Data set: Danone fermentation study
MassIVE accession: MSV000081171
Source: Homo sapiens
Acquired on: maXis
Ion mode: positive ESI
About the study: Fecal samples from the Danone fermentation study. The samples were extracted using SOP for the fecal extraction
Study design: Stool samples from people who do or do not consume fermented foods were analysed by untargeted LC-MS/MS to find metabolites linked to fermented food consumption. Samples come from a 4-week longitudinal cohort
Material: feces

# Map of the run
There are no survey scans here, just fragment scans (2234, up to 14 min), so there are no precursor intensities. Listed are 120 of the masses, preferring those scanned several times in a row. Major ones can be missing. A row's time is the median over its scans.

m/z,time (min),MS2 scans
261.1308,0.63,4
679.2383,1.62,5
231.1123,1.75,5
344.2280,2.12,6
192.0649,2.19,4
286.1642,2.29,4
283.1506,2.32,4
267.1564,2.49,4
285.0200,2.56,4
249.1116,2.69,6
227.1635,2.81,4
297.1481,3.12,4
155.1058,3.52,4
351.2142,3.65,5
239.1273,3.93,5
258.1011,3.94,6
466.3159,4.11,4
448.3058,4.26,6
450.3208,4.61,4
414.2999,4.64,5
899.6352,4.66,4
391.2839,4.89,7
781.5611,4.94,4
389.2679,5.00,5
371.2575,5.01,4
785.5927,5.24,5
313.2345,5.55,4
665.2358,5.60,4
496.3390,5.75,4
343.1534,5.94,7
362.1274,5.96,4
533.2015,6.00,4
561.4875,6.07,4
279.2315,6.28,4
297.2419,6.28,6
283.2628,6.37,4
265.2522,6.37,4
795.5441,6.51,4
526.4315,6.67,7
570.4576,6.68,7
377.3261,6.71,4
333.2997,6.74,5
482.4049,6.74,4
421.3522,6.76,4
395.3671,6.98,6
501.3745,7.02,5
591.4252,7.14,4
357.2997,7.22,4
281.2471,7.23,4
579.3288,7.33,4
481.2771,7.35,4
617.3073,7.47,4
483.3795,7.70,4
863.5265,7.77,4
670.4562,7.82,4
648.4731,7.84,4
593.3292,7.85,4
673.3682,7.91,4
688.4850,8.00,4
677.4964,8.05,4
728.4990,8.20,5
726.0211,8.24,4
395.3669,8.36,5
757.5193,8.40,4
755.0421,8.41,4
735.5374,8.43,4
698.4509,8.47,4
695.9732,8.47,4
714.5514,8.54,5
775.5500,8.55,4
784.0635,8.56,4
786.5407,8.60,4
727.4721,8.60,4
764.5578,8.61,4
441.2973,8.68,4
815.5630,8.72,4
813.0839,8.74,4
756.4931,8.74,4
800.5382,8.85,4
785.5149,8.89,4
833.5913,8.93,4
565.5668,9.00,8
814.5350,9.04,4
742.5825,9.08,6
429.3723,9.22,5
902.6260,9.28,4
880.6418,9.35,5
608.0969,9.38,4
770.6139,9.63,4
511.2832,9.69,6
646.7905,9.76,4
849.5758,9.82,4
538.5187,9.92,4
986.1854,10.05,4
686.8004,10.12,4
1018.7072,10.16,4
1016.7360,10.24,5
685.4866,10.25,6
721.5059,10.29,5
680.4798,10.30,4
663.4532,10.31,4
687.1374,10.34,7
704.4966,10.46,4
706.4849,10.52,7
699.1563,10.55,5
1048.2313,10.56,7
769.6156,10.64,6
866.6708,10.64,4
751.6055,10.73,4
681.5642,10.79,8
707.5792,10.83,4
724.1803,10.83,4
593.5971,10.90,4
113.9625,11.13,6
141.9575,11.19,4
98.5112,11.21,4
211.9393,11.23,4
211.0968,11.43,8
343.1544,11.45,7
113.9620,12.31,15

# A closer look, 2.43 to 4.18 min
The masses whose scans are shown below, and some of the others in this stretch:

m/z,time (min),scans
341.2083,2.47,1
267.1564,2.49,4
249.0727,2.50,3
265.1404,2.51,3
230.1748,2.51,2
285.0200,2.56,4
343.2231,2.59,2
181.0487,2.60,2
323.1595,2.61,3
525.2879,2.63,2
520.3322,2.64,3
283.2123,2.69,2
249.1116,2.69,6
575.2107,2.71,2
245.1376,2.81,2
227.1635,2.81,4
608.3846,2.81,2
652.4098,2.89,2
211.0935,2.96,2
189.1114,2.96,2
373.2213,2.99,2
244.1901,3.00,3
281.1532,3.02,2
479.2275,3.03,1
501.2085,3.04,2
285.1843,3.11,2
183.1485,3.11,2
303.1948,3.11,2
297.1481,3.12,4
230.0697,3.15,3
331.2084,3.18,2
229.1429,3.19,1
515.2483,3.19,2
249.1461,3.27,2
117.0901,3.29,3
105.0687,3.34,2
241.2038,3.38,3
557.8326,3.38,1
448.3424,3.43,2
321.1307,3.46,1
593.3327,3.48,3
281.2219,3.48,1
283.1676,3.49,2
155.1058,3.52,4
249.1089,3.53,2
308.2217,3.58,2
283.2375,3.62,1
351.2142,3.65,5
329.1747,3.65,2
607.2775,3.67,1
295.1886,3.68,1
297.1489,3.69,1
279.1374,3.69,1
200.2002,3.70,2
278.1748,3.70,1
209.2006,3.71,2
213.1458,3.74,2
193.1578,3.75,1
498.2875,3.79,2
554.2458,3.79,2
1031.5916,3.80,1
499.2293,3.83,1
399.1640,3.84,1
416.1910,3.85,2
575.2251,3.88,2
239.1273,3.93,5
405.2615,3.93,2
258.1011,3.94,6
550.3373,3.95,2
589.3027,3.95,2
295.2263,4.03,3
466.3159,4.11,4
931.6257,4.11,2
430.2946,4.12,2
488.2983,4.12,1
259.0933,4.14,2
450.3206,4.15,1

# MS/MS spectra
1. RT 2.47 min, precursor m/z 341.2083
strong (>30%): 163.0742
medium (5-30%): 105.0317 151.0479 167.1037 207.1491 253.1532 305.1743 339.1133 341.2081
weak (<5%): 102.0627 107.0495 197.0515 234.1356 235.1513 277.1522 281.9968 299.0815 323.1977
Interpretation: Tentative composition C20H30NaO3+. Confidence 0.56.
Fragment ions: 107.0495 = C7H7O+; 163.0742 = C10H11O2+ loss of C10H19NaO; 167.1037 = C8H16NaO2+ loss of C12H14O; 323.1977 = C20H28NaO2+ loss of H2O; 341.2081 = C20H30NaO3+ precursor

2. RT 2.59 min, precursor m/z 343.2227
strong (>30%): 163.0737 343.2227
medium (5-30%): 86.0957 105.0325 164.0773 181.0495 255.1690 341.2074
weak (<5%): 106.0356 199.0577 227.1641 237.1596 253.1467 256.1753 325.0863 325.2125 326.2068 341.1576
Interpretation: [M+Na]+ of C20H32O3, probably Grindelic acid, CC1=CCC2C(C)(C)CCCC2(C)C12CCC(C)(CC(=O)O)O2. This scan alone may not settle the call. Confidence 0.76.
Candidates for C20H32O3 [M+Na]+, with the chance of each: Grindelic acid, CC1=CCC2C(C)(C)CCCC2(C)C12CCC(C)(CC(=O)O)O2: 76%; not listed: 24%
Fragment ions: 105.0325 = C7H5O+; 163.0737 = C10H11O2+ loss of C10H21NaO; 325.2125 = C20H30NaO2+ loss of H2O; 343.2227 = C20H32NaO3+ precursor

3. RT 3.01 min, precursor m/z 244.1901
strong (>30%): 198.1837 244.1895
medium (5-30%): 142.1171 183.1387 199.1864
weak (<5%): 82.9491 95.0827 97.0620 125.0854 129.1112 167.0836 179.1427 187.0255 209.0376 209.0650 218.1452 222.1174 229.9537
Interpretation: Likely formula C13H25NO3 ([M+H]+, ion C13H26NO3+). Confidence 0.79. Likely class: Carboxylic acids and derivatives.
Fragment ions: 198.1837 = C12H24NO+ loss of CH2O2; 244.1895 = C13H26NO3+ precursor

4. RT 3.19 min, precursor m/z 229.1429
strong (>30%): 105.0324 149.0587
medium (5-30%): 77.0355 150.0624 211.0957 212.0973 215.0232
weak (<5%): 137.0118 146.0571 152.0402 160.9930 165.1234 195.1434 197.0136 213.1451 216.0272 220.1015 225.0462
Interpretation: Ion formula C12H21O4+; adduct and structure open. Another ion of the same compound would help confirm this. Confidence 0.95.
Fragment ions: 105.0324 = C7H5O+; 149.0587 = C9H9O2+

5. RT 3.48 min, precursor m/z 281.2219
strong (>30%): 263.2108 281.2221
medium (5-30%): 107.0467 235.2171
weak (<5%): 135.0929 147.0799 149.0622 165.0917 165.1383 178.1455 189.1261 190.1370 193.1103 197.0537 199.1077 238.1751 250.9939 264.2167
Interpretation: Ion formula C16H29N2O2+; adduct and structure open. Confidence 0.97.
Fragment ions: 147.0799 = C10H11O+; 165.1383 = C10H17N2+ loss of C6H12O2; 189.1261 = C13H17O+; 263.2108 = C16H27N2O+ loss of H2O; 281.2221 = C16H29N2O2+ precursor

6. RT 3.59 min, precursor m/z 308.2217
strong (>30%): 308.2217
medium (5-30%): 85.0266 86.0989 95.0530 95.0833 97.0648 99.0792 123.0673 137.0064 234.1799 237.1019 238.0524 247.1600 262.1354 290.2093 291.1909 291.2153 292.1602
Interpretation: Likely formula C18H29NO3 ([M+H]+, ion C18H30NO3+).

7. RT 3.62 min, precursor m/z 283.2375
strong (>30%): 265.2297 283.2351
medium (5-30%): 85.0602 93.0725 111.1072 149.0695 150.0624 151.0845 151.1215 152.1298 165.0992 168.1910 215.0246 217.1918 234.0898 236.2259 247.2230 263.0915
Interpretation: Tentative composition C16H31N2O2+. This scan alone may not settle the call.

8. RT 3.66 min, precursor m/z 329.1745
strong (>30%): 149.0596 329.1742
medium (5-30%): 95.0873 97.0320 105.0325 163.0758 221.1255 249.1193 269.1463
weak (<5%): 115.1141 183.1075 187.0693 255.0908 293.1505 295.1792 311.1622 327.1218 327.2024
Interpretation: Likely formula C20H24O4 ([M+H]+, ion C20H25O4+). Confidence 0.75.
Fragment ions: 105.0325 = C7H5O+; 149.0596 = C9H9O2+ loss of C11H16O2; 311.1622 = C20H23O3+ loss of H2O; 329.1742 = C20H25O4+ precursor

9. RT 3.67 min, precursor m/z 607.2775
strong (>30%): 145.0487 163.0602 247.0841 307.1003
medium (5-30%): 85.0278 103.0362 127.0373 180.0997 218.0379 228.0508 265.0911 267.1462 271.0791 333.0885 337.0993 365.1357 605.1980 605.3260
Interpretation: Tentative composition C31H43O12+. This scan alone may not settle the call.

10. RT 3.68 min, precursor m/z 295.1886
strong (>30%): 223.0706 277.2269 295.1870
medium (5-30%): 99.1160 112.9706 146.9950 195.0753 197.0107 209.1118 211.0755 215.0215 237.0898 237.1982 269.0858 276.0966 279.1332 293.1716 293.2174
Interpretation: Tentative composition C17H27O4+. This scan alone may not settle the call. Some main peaks are unassigned, so the spectrum may be mixed.

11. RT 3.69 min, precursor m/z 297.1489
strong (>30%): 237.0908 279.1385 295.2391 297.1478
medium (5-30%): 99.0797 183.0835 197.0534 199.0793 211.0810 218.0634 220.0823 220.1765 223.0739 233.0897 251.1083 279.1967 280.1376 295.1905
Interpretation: Ion formula C19H21O3+; adduct and structure open. This scan alone may not settle the call.

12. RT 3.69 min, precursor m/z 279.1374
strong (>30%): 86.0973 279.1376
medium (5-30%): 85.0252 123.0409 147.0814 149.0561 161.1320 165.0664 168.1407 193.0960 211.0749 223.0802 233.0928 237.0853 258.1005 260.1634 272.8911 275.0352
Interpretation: Precursor loses C5H8 to 211.0749.

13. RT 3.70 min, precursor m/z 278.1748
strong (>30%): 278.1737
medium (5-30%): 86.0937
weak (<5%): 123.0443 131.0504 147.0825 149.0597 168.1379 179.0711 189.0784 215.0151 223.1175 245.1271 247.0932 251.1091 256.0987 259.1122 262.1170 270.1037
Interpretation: Tentative composition C16H24NO3+.

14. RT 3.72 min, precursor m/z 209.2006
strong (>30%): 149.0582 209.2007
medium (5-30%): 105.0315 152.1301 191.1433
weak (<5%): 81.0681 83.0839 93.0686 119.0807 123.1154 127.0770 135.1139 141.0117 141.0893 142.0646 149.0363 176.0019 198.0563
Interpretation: Tentative composition C13H25N2+. This scan alone may not settle the call.

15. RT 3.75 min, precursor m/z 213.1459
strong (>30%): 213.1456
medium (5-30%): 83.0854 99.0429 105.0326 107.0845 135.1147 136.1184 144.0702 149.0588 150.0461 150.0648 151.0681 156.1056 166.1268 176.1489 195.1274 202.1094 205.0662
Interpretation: By mass alone: 107.0845 C8H11+.

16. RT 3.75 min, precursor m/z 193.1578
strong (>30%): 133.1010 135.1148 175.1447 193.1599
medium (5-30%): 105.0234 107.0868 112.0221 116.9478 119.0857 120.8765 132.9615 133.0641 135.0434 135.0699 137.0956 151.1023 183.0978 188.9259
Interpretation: Precursor loses C4H8 to 137.0956. By mass alone: 137.0956 C9H13O+, 133.1010 C10H13+.

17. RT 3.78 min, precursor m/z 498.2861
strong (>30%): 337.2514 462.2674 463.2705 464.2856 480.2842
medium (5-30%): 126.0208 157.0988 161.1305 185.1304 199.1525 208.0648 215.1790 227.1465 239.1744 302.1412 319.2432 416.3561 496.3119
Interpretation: Tentative composition C26H44NO6S+.

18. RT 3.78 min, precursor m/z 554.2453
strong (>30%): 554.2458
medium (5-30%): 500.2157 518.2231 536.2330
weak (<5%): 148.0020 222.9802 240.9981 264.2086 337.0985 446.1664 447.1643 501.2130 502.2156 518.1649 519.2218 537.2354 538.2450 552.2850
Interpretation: Precursor loses H2O to 536.2330, 2 H2O to 518.2231.

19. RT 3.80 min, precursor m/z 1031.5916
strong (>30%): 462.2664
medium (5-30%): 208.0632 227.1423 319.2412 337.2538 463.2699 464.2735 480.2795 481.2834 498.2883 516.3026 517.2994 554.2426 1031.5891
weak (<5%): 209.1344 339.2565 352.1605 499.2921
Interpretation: Ion formula C52H91N2O14S2+; adduct and structure open. Confidence 1.00. Likely class: Steroids and steroid derivatives.
Fragment ions: 208.0632 = C7H14NO4S+; 227.1423 = C16H19O+; 319.2412 = C24H31+; 337.2538 = C21H37OS+; 1031.5891 = C52H91N2O14S2+ precursor

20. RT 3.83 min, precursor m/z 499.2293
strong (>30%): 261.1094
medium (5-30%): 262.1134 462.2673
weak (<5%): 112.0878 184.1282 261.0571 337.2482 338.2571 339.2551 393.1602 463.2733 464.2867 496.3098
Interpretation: Tentative composition C26H36NaO8+. Confidence 0.87.
Fragment ions: 261.1094 = C13H18NaO4+

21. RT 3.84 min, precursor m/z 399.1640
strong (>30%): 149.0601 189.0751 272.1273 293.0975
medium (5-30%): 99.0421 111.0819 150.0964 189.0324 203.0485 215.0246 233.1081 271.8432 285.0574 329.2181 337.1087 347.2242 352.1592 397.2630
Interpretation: Tentative composition C19H27O9+. This scan alone may not settle the call.

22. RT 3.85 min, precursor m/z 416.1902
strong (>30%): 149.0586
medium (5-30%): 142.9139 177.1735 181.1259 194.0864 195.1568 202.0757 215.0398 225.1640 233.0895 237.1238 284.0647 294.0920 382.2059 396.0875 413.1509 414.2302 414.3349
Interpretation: Tentative composition C20H26N5O5+. This scan alone may not settle the call. Confidence 0.72.
Fragment ions: 149.0586 = C9H9O2+; 202.0757 = C16H10+•; 215.0398 = C6H7N4O5+; 237.1238 = C15H15N3+•; 284.0647 = C14H10N3O4+ loss of C6H16N2O

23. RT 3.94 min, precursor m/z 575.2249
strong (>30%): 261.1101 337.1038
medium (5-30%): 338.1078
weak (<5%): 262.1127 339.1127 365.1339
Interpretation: Tentative composition C31H36NaO9+. Confidence 0.60.
Fragment ions: 261.1101 = C15H17O4+

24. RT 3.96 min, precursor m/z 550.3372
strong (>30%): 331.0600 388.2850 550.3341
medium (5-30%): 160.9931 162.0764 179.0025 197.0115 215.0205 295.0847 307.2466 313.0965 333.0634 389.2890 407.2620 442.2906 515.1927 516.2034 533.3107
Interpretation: Tentative composition C30H48NO8+. This scan alone may not settle the call.

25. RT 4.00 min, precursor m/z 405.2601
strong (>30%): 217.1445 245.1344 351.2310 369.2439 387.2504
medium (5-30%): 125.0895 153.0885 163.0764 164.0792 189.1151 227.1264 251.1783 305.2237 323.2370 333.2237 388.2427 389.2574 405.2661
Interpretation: Tentative composition C22H38NaO5+. Another ion of the same compound would help confirm this.

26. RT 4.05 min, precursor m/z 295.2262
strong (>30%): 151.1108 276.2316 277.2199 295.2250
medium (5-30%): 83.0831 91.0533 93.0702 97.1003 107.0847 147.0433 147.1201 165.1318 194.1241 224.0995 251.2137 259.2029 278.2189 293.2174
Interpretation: Ion formula C18H31O3+; adduct and structure open.

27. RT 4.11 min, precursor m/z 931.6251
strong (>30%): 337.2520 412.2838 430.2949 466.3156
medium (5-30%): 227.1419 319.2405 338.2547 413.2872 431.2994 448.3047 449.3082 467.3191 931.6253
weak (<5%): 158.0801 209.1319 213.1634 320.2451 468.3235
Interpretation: Ion formula C52H87N2O12+; adduct and structure open. Confidence 1.00. Likely class: Steroids and steroid derivatives.
Fragment ions: 209.1319 = C16H17+; 213.1634 = C16H21+; 227.1419 = C16H19O+; 319.2405 = C24H31+; 337.2520 = C24H33O+; 412.2838 = C26H38NO3+; 430.2949 = C29H38N2O+•; 448.3047 = C26H42NO5+; 466.3156 = C26H44NO6+; 931.6253 = C52H87N2O12+ precursor

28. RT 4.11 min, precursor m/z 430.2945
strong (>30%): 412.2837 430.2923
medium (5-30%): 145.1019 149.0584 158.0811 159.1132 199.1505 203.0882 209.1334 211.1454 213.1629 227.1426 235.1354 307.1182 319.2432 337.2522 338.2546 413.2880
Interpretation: Ion formula C26H40NO4+; adduct and structure open. Another ion of the same compound would help confirm this. Confidence 0.95.
Fragment ions: 149.0584 = C9H9O2+; 158.0811 = C7H12NO3+; 213.1629 = C16H21+; 227.1426 = C16H19O+; 337.2522 = C24H33O+ loss of C2H7NO3; 412.2837 = C26H38NO3+ loss of H2O; 430.2923 = C26H40NO4+ precursor

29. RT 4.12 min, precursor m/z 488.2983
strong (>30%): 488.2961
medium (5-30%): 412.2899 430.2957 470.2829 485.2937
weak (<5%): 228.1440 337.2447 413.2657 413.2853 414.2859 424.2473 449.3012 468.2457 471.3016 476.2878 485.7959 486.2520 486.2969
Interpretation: Ion formula C26H43NNaO6+; adduct and structure open.

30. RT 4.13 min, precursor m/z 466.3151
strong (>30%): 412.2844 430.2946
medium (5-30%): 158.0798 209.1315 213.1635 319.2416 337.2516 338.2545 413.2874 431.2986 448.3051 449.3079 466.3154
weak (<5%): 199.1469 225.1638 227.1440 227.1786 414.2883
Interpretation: Level 2: glycocholic acid | C26H43NO6 | [M+H]+ | CC(CCC(=O)NCC(=O)O)C1CCC2C3C(O)CC4CC(O)CCC4(C)C3CC(O)C12C. (Steroids and steroid derivatives).
Fragment ions: 158.0798 = C7H12NO3+ from *C(C)CCC(=O)NCC(=O)O; 199.1469 = C15H19+; 209.1315 = C16H17+; 213.1635 = C16H21+; 227.1786 = C17H23+; 319.2416 = C24H31+; 337.2516 = C24H33O+; 430.2946 = C26H40NO4+ loss of 2 H2O; 448.3051 = C26H42NO5+ loss of H2O; 466.3154 = C26H44NO6+ precursor

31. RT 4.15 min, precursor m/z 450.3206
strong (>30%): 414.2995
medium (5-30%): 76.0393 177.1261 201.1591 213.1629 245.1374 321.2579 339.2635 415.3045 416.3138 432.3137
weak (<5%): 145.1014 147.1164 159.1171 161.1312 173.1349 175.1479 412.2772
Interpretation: C26H43NO5, [M+H]+: Glycoursodeoxycholic acid or an isomer (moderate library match). CC(CCC(=O)NCC(=O)O)C1CCC2C3C(O)CC4CC(O)CCC4(C)C3CCC12C The isomer glycodeoxycholic acid (CC(CCC(=O)NCC(=O)O)C1CCC2C3CCC4CC(O)CCC4(C)C3CC(O)C12C) fits about as well. Belongs to Steroids and steroid derivatives.
Fragment ions: 147.1164 = C11H15+; 161.1312 = C12H17+; 175.1479 = C13H19+; 177.1261 = C12H17O+; 213.1629 = C16H21+; 414.2995 = C26H40NO3+ loss of 2 H2O

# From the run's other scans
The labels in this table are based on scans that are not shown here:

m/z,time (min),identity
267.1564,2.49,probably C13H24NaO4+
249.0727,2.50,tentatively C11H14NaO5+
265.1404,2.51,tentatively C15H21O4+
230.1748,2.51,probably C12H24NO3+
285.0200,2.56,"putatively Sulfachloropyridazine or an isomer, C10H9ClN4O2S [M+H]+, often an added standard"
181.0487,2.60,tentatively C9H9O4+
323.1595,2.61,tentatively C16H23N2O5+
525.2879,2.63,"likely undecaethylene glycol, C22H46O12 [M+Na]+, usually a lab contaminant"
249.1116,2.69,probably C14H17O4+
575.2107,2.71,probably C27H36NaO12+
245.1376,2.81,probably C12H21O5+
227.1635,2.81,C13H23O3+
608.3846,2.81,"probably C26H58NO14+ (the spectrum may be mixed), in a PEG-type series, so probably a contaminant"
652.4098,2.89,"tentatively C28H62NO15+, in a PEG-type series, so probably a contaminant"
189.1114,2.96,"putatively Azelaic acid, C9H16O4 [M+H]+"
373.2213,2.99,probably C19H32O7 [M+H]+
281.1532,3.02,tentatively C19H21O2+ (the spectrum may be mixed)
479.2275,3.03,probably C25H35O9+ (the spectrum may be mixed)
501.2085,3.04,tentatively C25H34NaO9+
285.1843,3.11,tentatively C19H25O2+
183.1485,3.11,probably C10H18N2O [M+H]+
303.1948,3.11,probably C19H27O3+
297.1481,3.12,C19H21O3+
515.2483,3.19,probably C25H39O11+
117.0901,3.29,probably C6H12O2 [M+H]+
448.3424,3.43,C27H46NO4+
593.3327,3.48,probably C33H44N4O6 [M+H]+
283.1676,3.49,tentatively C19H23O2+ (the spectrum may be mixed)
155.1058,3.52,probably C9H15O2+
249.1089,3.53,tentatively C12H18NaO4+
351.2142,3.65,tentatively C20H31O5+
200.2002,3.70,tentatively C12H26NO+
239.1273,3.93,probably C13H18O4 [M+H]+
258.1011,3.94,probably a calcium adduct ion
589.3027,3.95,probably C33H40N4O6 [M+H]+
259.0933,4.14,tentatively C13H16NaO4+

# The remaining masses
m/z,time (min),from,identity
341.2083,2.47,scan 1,tentatively C20H30NaO3+
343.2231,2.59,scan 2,"likely Grindelic acid, C20H32O3 [M+Na]+"
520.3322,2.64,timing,"probably [M+NH4]+ of the molecule that gives 525.2879 (likely undecaethylene glycol), usually a lab contaminant"
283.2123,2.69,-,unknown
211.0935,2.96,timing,probably [M+Na]+ of the molecule that gives 189.1114 (putatively Azelaic acid)
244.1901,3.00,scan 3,probably C13H25NO3 [M+H]+
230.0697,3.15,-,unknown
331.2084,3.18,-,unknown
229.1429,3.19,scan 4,probably C12H21O4+
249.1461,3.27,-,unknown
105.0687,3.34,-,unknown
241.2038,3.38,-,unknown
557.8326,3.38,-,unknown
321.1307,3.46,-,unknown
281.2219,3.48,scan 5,C16H29N2O2+
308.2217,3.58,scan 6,probably C18H29NO3 [M+H]+
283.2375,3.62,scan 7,tentatively C16H31N2O2+
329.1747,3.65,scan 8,probably C20H24O4 [M+H]+
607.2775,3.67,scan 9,tentatively C31H43O12+
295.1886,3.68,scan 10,tentatively C17H27O4+ (the spectrum may be mixed)
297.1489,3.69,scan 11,probably C19H21O3+
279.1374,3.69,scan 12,unknown
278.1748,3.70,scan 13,tentatively C16H24NO3+
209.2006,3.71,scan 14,tentatively C13H25N2+
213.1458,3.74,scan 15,unknown
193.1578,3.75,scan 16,unknown
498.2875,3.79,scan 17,tentatively C26H44NO6S+
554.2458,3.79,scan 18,unknown
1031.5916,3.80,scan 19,C52H91N2O14S2+
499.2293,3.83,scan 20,tentatively C26H36NaO8+
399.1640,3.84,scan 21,tentatively C19H27O9+
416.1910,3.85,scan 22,tentatively C20H26N5O5+
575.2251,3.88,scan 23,tentatively C31H36NaO9+
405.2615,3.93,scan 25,tentatively C22H38NaO5+
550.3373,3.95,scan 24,tentatively C30H48NO8+
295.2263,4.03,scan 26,probably C18H31O3+
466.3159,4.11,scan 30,"putatively glycocholic acid, C26H43NO6 [M+H]+"
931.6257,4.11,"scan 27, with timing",probably [2M+H]+ of the molecule that gives 466.3159 (putatively glycocholic acid)
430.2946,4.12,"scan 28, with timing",probably [M+H-2H2O]+ of the molecule that gives 466.3159 (putatively glycocholic acid)
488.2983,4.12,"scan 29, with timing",probably [M+Na]+ of the molecule that gives 466.3159 (putatively glycocholic acid)
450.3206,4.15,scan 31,"tentatively Glycoursodeoxycholic acid or an isomer, C26H43NO5 [M+H]+"

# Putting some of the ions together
- At 2.63 min, 2 masses probably come from one molecule, likely undecaethylene glycol (C22H46O12), usually a lab contaminant: 525.2879 [M+Na]+ and 520.3322 [M+NH4]+.
- At 2.96 min, 2 masses probably come from one molecule, putatively Azelaic acid (C9H16O4): 189.1114 [M+H]+ and 211.0935 [M+Na]+.
- At 4.11 min, 4 masses probably come from one molecule, putatively glycocholic acid (C26H43NO6): 466.3159 [M+H]+, 488.2983 [M+Na]+, 430.2946 [M+H-2H2O]+ and 931.6257 [2M+H]+.